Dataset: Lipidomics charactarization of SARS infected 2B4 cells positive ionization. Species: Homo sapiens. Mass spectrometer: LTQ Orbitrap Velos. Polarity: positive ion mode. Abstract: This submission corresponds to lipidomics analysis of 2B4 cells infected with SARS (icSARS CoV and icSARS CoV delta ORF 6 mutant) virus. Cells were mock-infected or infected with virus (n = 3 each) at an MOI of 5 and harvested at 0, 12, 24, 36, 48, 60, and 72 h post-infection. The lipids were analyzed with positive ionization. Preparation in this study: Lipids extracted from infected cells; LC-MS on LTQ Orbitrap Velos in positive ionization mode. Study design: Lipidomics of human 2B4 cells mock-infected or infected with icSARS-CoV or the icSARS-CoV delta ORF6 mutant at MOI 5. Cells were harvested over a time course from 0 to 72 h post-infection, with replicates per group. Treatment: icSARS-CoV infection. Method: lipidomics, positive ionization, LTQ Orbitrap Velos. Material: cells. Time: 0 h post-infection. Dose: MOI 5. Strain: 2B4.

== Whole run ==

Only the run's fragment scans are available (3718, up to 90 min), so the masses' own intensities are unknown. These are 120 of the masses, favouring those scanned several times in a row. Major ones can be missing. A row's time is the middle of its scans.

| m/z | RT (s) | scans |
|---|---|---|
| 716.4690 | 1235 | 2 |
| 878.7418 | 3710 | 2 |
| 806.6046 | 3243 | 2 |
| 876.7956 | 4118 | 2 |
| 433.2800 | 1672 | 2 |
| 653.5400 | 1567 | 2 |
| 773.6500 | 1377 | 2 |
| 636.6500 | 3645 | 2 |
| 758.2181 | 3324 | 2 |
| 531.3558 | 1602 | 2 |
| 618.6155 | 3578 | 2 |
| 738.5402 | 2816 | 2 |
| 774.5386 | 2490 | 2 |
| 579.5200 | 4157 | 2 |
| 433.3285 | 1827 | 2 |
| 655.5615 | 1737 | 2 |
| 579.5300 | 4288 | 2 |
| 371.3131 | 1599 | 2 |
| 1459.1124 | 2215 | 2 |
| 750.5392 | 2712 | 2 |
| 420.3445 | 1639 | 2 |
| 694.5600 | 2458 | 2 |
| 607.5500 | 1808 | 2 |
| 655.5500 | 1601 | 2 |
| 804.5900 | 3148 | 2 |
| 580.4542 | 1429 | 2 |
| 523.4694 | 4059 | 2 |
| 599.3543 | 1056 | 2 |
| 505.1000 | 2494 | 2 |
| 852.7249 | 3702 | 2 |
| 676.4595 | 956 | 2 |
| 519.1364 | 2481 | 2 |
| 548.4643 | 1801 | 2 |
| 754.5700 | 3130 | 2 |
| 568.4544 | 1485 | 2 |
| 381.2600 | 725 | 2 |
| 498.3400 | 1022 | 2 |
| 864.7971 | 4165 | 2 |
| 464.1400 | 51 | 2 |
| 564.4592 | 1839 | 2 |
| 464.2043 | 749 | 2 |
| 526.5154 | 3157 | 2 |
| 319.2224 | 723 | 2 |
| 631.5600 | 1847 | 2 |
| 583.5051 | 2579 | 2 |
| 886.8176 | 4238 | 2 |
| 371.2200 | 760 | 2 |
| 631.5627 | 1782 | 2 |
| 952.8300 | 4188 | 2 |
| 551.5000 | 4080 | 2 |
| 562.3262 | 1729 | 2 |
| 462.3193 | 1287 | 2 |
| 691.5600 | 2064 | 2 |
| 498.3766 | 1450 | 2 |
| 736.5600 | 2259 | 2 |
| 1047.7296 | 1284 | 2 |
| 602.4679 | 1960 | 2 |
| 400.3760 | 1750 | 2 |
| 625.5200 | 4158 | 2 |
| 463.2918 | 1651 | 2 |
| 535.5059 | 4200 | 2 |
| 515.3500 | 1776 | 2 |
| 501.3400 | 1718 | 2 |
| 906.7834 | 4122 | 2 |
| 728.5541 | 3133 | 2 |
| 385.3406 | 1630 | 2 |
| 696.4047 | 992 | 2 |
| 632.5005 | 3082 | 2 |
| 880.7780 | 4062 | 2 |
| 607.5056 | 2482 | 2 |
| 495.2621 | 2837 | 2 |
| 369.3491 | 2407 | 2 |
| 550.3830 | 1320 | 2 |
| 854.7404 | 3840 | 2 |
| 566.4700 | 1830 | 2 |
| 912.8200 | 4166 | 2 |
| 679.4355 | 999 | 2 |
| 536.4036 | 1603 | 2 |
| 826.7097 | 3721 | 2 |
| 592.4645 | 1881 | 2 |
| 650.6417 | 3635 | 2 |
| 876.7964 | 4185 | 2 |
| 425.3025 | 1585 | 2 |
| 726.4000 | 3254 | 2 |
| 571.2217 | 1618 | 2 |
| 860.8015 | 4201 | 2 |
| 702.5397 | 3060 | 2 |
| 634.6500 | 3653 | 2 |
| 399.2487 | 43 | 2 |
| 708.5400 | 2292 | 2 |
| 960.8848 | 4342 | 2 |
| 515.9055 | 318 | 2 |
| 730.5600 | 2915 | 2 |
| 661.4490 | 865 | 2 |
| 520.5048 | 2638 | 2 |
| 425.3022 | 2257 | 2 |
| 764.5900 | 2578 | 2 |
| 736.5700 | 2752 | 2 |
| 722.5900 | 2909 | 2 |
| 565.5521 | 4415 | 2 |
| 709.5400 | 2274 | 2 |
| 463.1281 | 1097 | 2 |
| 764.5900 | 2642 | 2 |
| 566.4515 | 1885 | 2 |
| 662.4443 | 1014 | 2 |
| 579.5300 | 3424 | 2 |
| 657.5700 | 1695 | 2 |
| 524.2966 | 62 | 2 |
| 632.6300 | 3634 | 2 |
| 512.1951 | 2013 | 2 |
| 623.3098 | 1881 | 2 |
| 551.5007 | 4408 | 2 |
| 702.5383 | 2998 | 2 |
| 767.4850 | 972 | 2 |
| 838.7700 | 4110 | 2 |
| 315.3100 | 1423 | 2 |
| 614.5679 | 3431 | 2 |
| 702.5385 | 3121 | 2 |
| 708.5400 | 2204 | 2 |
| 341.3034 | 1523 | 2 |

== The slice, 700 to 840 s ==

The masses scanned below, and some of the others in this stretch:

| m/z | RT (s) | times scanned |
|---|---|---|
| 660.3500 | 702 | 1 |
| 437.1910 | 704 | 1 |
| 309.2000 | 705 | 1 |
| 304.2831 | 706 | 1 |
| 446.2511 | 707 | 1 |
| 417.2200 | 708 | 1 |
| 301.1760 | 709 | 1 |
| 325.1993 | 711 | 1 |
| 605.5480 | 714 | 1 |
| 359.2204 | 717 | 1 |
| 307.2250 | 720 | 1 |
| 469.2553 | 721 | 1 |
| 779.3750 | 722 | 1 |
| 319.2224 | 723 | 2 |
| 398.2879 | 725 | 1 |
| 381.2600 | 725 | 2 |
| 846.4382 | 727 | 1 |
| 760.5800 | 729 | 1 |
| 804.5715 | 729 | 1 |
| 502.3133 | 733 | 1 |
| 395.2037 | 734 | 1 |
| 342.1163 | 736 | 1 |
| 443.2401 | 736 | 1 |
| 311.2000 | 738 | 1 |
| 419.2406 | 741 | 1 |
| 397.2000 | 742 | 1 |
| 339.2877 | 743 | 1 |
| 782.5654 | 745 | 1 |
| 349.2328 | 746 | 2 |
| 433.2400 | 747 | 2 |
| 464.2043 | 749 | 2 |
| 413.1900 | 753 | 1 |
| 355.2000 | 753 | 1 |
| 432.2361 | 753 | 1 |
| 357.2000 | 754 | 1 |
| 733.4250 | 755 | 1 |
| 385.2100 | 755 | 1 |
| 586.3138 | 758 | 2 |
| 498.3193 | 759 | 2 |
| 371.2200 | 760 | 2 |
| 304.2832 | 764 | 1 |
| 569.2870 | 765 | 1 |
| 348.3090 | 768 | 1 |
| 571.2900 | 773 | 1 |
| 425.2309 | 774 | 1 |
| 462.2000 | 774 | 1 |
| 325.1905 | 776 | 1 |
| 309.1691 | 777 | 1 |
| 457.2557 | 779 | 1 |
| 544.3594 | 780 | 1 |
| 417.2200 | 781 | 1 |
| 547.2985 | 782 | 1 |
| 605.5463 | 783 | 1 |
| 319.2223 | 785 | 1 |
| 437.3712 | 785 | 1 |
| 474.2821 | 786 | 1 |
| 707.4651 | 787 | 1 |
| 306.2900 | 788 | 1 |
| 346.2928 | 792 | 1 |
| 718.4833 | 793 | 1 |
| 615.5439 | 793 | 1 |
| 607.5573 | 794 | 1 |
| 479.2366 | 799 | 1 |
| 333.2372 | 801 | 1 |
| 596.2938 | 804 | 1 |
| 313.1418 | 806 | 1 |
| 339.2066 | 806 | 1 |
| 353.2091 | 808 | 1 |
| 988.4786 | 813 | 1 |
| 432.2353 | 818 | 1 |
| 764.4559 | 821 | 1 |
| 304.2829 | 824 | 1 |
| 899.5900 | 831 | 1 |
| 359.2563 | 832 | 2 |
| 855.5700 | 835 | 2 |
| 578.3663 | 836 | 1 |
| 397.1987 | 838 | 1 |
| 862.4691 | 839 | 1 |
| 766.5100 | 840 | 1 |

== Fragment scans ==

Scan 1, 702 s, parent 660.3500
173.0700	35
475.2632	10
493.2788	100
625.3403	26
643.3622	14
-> [M+NH4]+ of C39H46O8, probably CC(C)(c1ccc(OCC(O)CO)cc1)c1ccc(OCC(O)COc2ccc(C(C)(C)c3ccc(OCC4CO4)cc3)cc2)cc1. Confidence 0.72. Likely class: Benzene and substituted derivatives. A better scan would help confirm this.
Ranked candidates for C39H46O8 [M+NH4]+: CC(C)(c1ccc(OCC(O)CO)cc1)c1ccc(OCC(O)COc2ccc(C(C)(C)c3ccc(OCC4CO4)cc3)cc2)cc1: 0.72; other: 0.28
Peaks: m/z 493.2788 C27H41O8+ (loss of C12H9N)

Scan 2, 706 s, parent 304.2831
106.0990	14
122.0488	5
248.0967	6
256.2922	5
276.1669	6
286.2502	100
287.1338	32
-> Ion formula probably C17H38NO3+. Confidence 0.66.

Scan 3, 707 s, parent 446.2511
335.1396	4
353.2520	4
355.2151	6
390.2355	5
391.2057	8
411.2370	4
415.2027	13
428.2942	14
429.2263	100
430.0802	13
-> C25H36NO6+; most likely C25H32O6 as [M+NH4]+. No structure assigned. A better scan would help confirm this. Confidence 0.71.
Peaks: m/z 429.2263 C25H33O6+ (loss of NH3)

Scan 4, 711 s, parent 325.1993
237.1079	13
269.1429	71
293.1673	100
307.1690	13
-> Ion formula probably C18H29O5+. A better scan would help confirm this. Some main peaks are unassigned, so the spectrum may be mixed.

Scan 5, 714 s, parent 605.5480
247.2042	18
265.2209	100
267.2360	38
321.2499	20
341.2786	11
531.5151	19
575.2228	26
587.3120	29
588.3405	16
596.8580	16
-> Composition C39H73O4+; not identified further. A better scan would help confirm this.

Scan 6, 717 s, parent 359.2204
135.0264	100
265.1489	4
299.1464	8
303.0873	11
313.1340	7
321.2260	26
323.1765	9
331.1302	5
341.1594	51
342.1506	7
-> Ion formula probably C22H31O4+. A better scan would help confirm this. Some main peaks are unassigned, so the spectrum may be mixed.

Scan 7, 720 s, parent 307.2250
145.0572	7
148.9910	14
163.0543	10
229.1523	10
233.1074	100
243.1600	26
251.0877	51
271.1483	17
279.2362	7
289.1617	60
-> Composition C19H31O3+; not identified further. A better scan would help confirm this. Some main peaks are unassigned, so the spectrum may be mixed.

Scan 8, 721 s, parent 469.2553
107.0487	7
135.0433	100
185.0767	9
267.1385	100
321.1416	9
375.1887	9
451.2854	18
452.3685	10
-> Ion formula probably C28H37O6+. A better scan would help confirm this.

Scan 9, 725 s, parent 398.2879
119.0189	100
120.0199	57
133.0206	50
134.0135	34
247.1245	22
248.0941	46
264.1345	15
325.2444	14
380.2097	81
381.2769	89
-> Ion formula probably C22H40NO5+. A better scan would help confirm this. Some main peaks are unassigned, so the spectrum may be mixed.

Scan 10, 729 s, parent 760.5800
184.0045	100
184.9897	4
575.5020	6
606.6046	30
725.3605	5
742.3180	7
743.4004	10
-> Composition C42H83NO8P+; not identified further. A better scan would help confirm this.

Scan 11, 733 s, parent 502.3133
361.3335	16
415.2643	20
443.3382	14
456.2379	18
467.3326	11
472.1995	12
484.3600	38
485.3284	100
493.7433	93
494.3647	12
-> Ion formula probably C29H44NO6+. A better scan would help confirm this. Some main peaks are unassigned, so the spectrum may be mixed.

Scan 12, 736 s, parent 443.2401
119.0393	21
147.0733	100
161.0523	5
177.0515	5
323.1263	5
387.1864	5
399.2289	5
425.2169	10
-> Ion formula probably C26H35O6+. A better scan would help confirm this. Some main peaks are unassigned, so the spectrum may be mixed.

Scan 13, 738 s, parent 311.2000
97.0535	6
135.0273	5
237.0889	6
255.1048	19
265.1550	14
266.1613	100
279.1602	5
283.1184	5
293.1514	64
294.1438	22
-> Ion formula probably C21H27O2+. A better scan would help confirm this. Some main peaks are unassigned, so the spectrum may be mixed.

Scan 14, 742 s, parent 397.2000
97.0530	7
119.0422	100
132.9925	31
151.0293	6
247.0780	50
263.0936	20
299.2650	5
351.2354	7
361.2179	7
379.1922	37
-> Ion formula probably C22H26FN4O2+. A better scan would help confirm this. Some main peaks are unassigned, so the spectrum may be mixed.

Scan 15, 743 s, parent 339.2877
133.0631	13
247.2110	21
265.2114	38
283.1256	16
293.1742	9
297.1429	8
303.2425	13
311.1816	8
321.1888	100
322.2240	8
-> Composition C21H39O3+; not identified further. A better scan would help confirm this. Some main peaks are unassigned, so the spectrum may be mixed.

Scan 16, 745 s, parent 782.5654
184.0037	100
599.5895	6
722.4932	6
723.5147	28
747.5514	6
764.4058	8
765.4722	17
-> Ion formula probably C44H81NO8P+.

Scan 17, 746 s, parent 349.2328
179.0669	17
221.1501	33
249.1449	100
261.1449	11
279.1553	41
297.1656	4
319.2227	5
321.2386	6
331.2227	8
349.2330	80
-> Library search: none. Tentative formulas, best first: C19H34NaO4+ 0.27.

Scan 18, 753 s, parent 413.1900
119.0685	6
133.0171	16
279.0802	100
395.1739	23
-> Ion formula probably C22H30NaO6+. A better scan would help confirm this. Some main peaks are unassigned, so the spectrum may be mixed.

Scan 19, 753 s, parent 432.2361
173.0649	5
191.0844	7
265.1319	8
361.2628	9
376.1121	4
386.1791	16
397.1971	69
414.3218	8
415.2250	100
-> Composition C24H34NO6+; not identified further. A better scan would help confirm this. Some main peaks are unassigned, so the spectrum may be mixed.

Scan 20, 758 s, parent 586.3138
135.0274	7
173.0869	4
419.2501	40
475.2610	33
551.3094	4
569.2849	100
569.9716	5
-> Tentatively CC(C)(c1ccc(O)cc1)c1ccc(OCC(O)COc2ccc(C(C)(C)c3ccc(OCC4CO4)cc3)cc2)cc1 (C36H40O6, [M+NH4]+). A better scan would help confirm this. Confidence 0.52.
Ranked candidates for C36H40O6 [M+NH4]+: CC(C)(c1ccc(O)cc1)c1ccc(OCC(O)COc2ccc(C(C)(C)c3ccc(OCC4CO4)cc3)cc2)cc1: 0.52; CC1(C)c2ccc(cc2)OCC(O)COc2ccc(cc2)C(C)(C)c2ccc(cc2)OCC(O)COc2ccc1cc2: 0.11; other: 0.37
Peaks: m/z 569.2849 C36H41O6+ (loss of NH3); m/z 475.2610 C34H35O2+; m/z 135.0274 C4H7O5+

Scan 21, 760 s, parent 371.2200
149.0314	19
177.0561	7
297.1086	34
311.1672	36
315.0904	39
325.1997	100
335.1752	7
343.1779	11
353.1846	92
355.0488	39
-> Ion formula probably C23H31O4+. A better scan would help confirm this. Some main peaks are unassigned, so the spectrum may be mixed.

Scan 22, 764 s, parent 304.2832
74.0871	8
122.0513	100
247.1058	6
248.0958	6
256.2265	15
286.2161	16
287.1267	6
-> Ion formula probably C17H38NO3+. A better scan would help confirm this. Some main peaks are unassigned, so the spectrum may be mixed.

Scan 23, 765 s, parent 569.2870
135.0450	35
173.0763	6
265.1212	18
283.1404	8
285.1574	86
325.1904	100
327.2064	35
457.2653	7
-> Ion formula probably C36H41O6+. A better scan would help confirm this. Some main peaks are unassigned, so the spectrum may be mixed.

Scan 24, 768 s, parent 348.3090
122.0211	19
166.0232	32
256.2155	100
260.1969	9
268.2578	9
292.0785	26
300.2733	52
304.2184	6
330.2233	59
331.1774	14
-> Composition C19H42NO4+; not identified further. A better scan would help confirm this.

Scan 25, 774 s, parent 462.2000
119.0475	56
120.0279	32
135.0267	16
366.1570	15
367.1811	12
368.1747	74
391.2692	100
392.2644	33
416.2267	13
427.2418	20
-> Ion formula probably C26H28N3O5+. Confidence 0.54.
Peaks: m/z 368.1747 C24H22N3O+ (loss of C2H6O4); m/z 366.1570 C24H20N3O+; m/z 120.0279 C3H6NO4+; m/z 119.0475 C6H5N3+•

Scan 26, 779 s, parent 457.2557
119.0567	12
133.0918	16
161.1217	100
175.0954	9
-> Ion formula probably C27H37O6+. A better scan would help confirm this. Some main peaks are unassigned, so the spectrum may be mixed.

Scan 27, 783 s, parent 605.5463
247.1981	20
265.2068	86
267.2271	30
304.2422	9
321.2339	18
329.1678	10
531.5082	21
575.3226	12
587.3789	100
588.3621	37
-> Composition C39H73O4+; not identified further. A better scan would help confirm this. Some main peaks are unassigned, so the spectrum may be mixed.

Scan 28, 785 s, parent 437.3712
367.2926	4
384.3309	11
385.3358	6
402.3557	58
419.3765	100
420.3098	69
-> Ion formula probably C26H49N2O3+. A better scan would help confirm this. Some main peaks are unassigned, so the spectrum may be mixed.

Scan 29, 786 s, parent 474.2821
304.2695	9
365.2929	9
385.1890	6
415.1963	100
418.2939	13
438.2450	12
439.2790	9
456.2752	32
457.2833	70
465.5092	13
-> Ion formula probably C27H40NO6+.

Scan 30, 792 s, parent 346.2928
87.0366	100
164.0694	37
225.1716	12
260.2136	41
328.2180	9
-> Composition C19H40NO4+; not identified further. A better scan would help confirm this. Some main peaks are unassigned, so the spectrum may be mixed.

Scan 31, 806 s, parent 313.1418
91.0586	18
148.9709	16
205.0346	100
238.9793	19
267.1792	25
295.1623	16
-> Composition C19H21O4+; not identified further. A better scan would help confirm this. Some main peaks are unassigned, so the spectrum may be mixed.

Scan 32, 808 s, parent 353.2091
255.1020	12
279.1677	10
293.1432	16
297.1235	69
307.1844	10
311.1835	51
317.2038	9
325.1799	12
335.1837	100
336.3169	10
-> Ion formula probably C23H29O3+. A better scan would help confirm this. Some main peaks are unassigned, so the spectrum may be mixed.

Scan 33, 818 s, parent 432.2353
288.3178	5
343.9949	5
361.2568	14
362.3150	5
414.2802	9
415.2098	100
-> Ion formula probably C24H34NO6+. Confidence 0.79.
Peaks: m/z 415.2098 C24H31O6+ (loss of NH3)

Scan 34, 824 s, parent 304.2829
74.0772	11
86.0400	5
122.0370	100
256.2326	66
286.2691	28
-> Ion formula probably C17H38NO3+. A better scan would help confirm this.

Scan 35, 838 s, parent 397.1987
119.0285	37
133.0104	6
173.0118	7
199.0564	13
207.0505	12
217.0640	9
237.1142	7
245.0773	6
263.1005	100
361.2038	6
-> Composition C24H29O5+; not identified further. A better scan would help confirm this. Some main peaks are unassigned, so the spectrum may be mixed.

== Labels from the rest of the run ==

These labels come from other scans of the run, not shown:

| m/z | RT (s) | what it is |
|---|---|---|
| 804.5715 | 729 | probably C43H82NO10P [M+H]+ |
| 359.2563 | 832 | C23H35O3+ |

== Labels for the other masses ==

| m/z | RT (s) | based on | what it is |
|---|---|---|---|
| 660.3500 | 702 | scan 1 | likely CC(C)(c1ccc(OCC(O)CO)cc1)c1ccc(OCC(O)COc2ccc(C(C)(C)c3ccc(OCC4CO4)cc3)cc2)cc1, C39H46O8 [M+NH4]+, usually a lab contaminant |
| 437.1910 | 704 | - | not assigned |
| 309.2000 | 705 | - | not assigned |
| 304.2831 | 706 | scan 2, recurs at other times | tentatively C17H38NO3+ (perhaps background, or a peak's tail) |
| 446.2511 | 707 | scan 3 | probably C25H32O6 [M+NH4]+ |
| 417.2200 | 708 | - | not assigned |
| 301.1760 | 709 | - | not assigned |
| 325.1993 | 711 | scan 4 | tentatively C18H29O5+ (the spectrum may be mixed) |
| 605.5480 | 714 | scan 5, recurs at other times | probably C39H73O4+ (perhaps background, or a peak's tail) |
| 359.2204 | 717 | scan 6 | tentatively C22H31O4+ (the spectrum may be mixed) |
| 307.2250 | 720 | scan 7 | probably C19H31O3+ (the spectrum may be mixed) |
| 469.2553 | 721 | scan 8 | tentatively C28H37O6+ |
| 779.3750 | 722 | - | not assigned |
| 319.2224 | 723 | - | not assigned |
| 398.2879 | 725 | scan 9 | tentatively C22H40NO5+ (the spectrum may be mixed) |
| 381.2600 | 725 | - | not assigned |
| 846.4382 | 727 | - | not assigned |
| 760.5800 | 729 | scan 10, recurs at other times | probably C42H83NO8P+ (perhaps background, or a peak's tail) |
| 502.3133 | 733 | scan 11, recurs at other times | tentatively C29H44NO6+ (the spectrum may be mixed) (perhaps background, or a peak's tail) |
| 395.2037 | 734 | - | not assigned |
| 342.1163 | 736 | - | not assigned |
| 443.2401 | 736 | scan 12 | tentatively C26H35O6+ (the spectrum may be mixed) |
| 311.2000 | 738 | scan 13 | tentatively C21H27O2+ (the spectrum may be mixed) |
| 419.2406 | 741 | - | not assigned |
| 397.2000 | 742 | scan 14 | tentatively C22H26FN4O2+ (the spectrum may be mixed) |
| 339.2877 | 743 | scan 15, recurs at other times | probably C21H39O3+ (the spectrum may be mixed) (perhaps background, or a peak's tail) |
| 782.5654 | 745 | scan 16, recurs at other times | tentatively C44H81NO8P+ (perhaps background, or a peak's tail) |
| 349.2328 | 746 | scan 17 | not assigned |
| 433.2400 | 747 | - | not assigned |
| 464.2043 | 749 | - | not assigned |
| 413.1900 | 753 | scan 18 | tentatively C22H30NaO6+ (the spectrum may be mixed) |
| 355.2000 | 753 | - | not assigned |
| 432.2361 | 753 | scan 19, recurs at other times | probably C24H34NO6+ (the spectrum may be mixed) (perhaps background, or a peak's tail) |
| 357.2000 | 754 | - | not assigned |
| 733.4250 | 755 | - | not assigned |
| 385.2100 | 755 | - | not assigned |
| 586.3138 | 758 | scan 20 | tentatively CC(C)(c1ccc(O)cc1)c1ccc(OCC(O)COc2ccc(C(C)(C)c3ccc(OCC4CO4)cc3)cc2)cc1, C36H40O6 [M+NH4]+, usually a lab contaminant |
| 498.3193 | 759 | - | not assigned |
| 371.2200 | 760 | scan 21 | tentatively C23H31O4+ (the spectrum may be mixed) |
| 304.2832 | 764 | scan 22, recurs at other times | tentatively C17H38NO3+ (the spectrum may be mixed) (perhaps background, or a peak's tail) |
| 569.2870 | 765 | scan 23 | tentatively C36H41O6+ (the spectrum may be mixed) |
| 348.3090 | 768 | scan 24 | probably C19H42NO4+ |
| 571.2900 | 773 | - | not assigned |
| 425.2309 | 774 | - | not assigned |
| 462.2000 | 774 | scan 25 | tentatively C26H28N3O5+ |
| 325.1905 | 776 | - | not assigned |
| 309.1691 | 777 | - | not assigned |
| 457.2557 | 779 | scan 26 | tentatively C27H37O6+ (the spectrum may be mixed) |
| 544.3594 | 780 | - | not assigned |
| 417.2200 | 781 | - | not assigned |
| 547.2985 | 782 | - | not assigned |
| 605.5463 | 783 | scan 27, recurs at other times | probably C39H73O4+ (the spectrum may be mixed) (perhaps background, or a peak's tail) |
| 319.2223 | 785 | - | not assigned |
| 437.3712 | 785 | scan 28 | tentatively C26H49N2O3+ (the spectrum may be mixed) |
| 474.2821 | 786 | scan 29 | tentatively C27H40NO6+ |
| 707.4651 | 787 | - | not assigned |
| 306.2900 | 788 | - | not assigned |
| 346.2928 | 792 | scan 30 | probably C19H40NO4+ (the spectrum may be mixed) |
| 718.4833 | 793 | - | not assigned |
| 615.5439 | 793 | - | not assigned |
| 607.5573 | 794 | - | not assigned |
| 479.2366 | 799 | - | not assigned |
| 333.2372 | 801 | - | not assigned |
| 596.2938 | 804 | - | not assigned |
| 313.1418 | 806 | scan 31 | probably C19H21O4+ (the spectrum may be mixed) |
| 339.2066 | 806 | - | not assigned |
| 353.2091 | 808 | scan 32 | tentatively C23H29O3+ (the spectrum may be mixed) |
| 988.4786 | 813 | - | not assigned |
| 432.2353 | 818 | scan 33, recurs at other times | tentatively C24H34NO6+ (perhaps background, or a peak's tail) |
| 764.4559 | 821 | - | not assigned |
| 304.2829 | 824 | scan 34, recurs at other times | tentatively C17H38NO3+ (perhaps background, or a peak's tail) |
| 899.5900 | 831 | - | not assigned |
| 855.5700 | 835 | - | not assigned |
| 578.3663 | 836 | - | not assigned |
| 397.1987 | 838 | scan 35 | probably C24H29O5+ (the spectrum may be mixed) |
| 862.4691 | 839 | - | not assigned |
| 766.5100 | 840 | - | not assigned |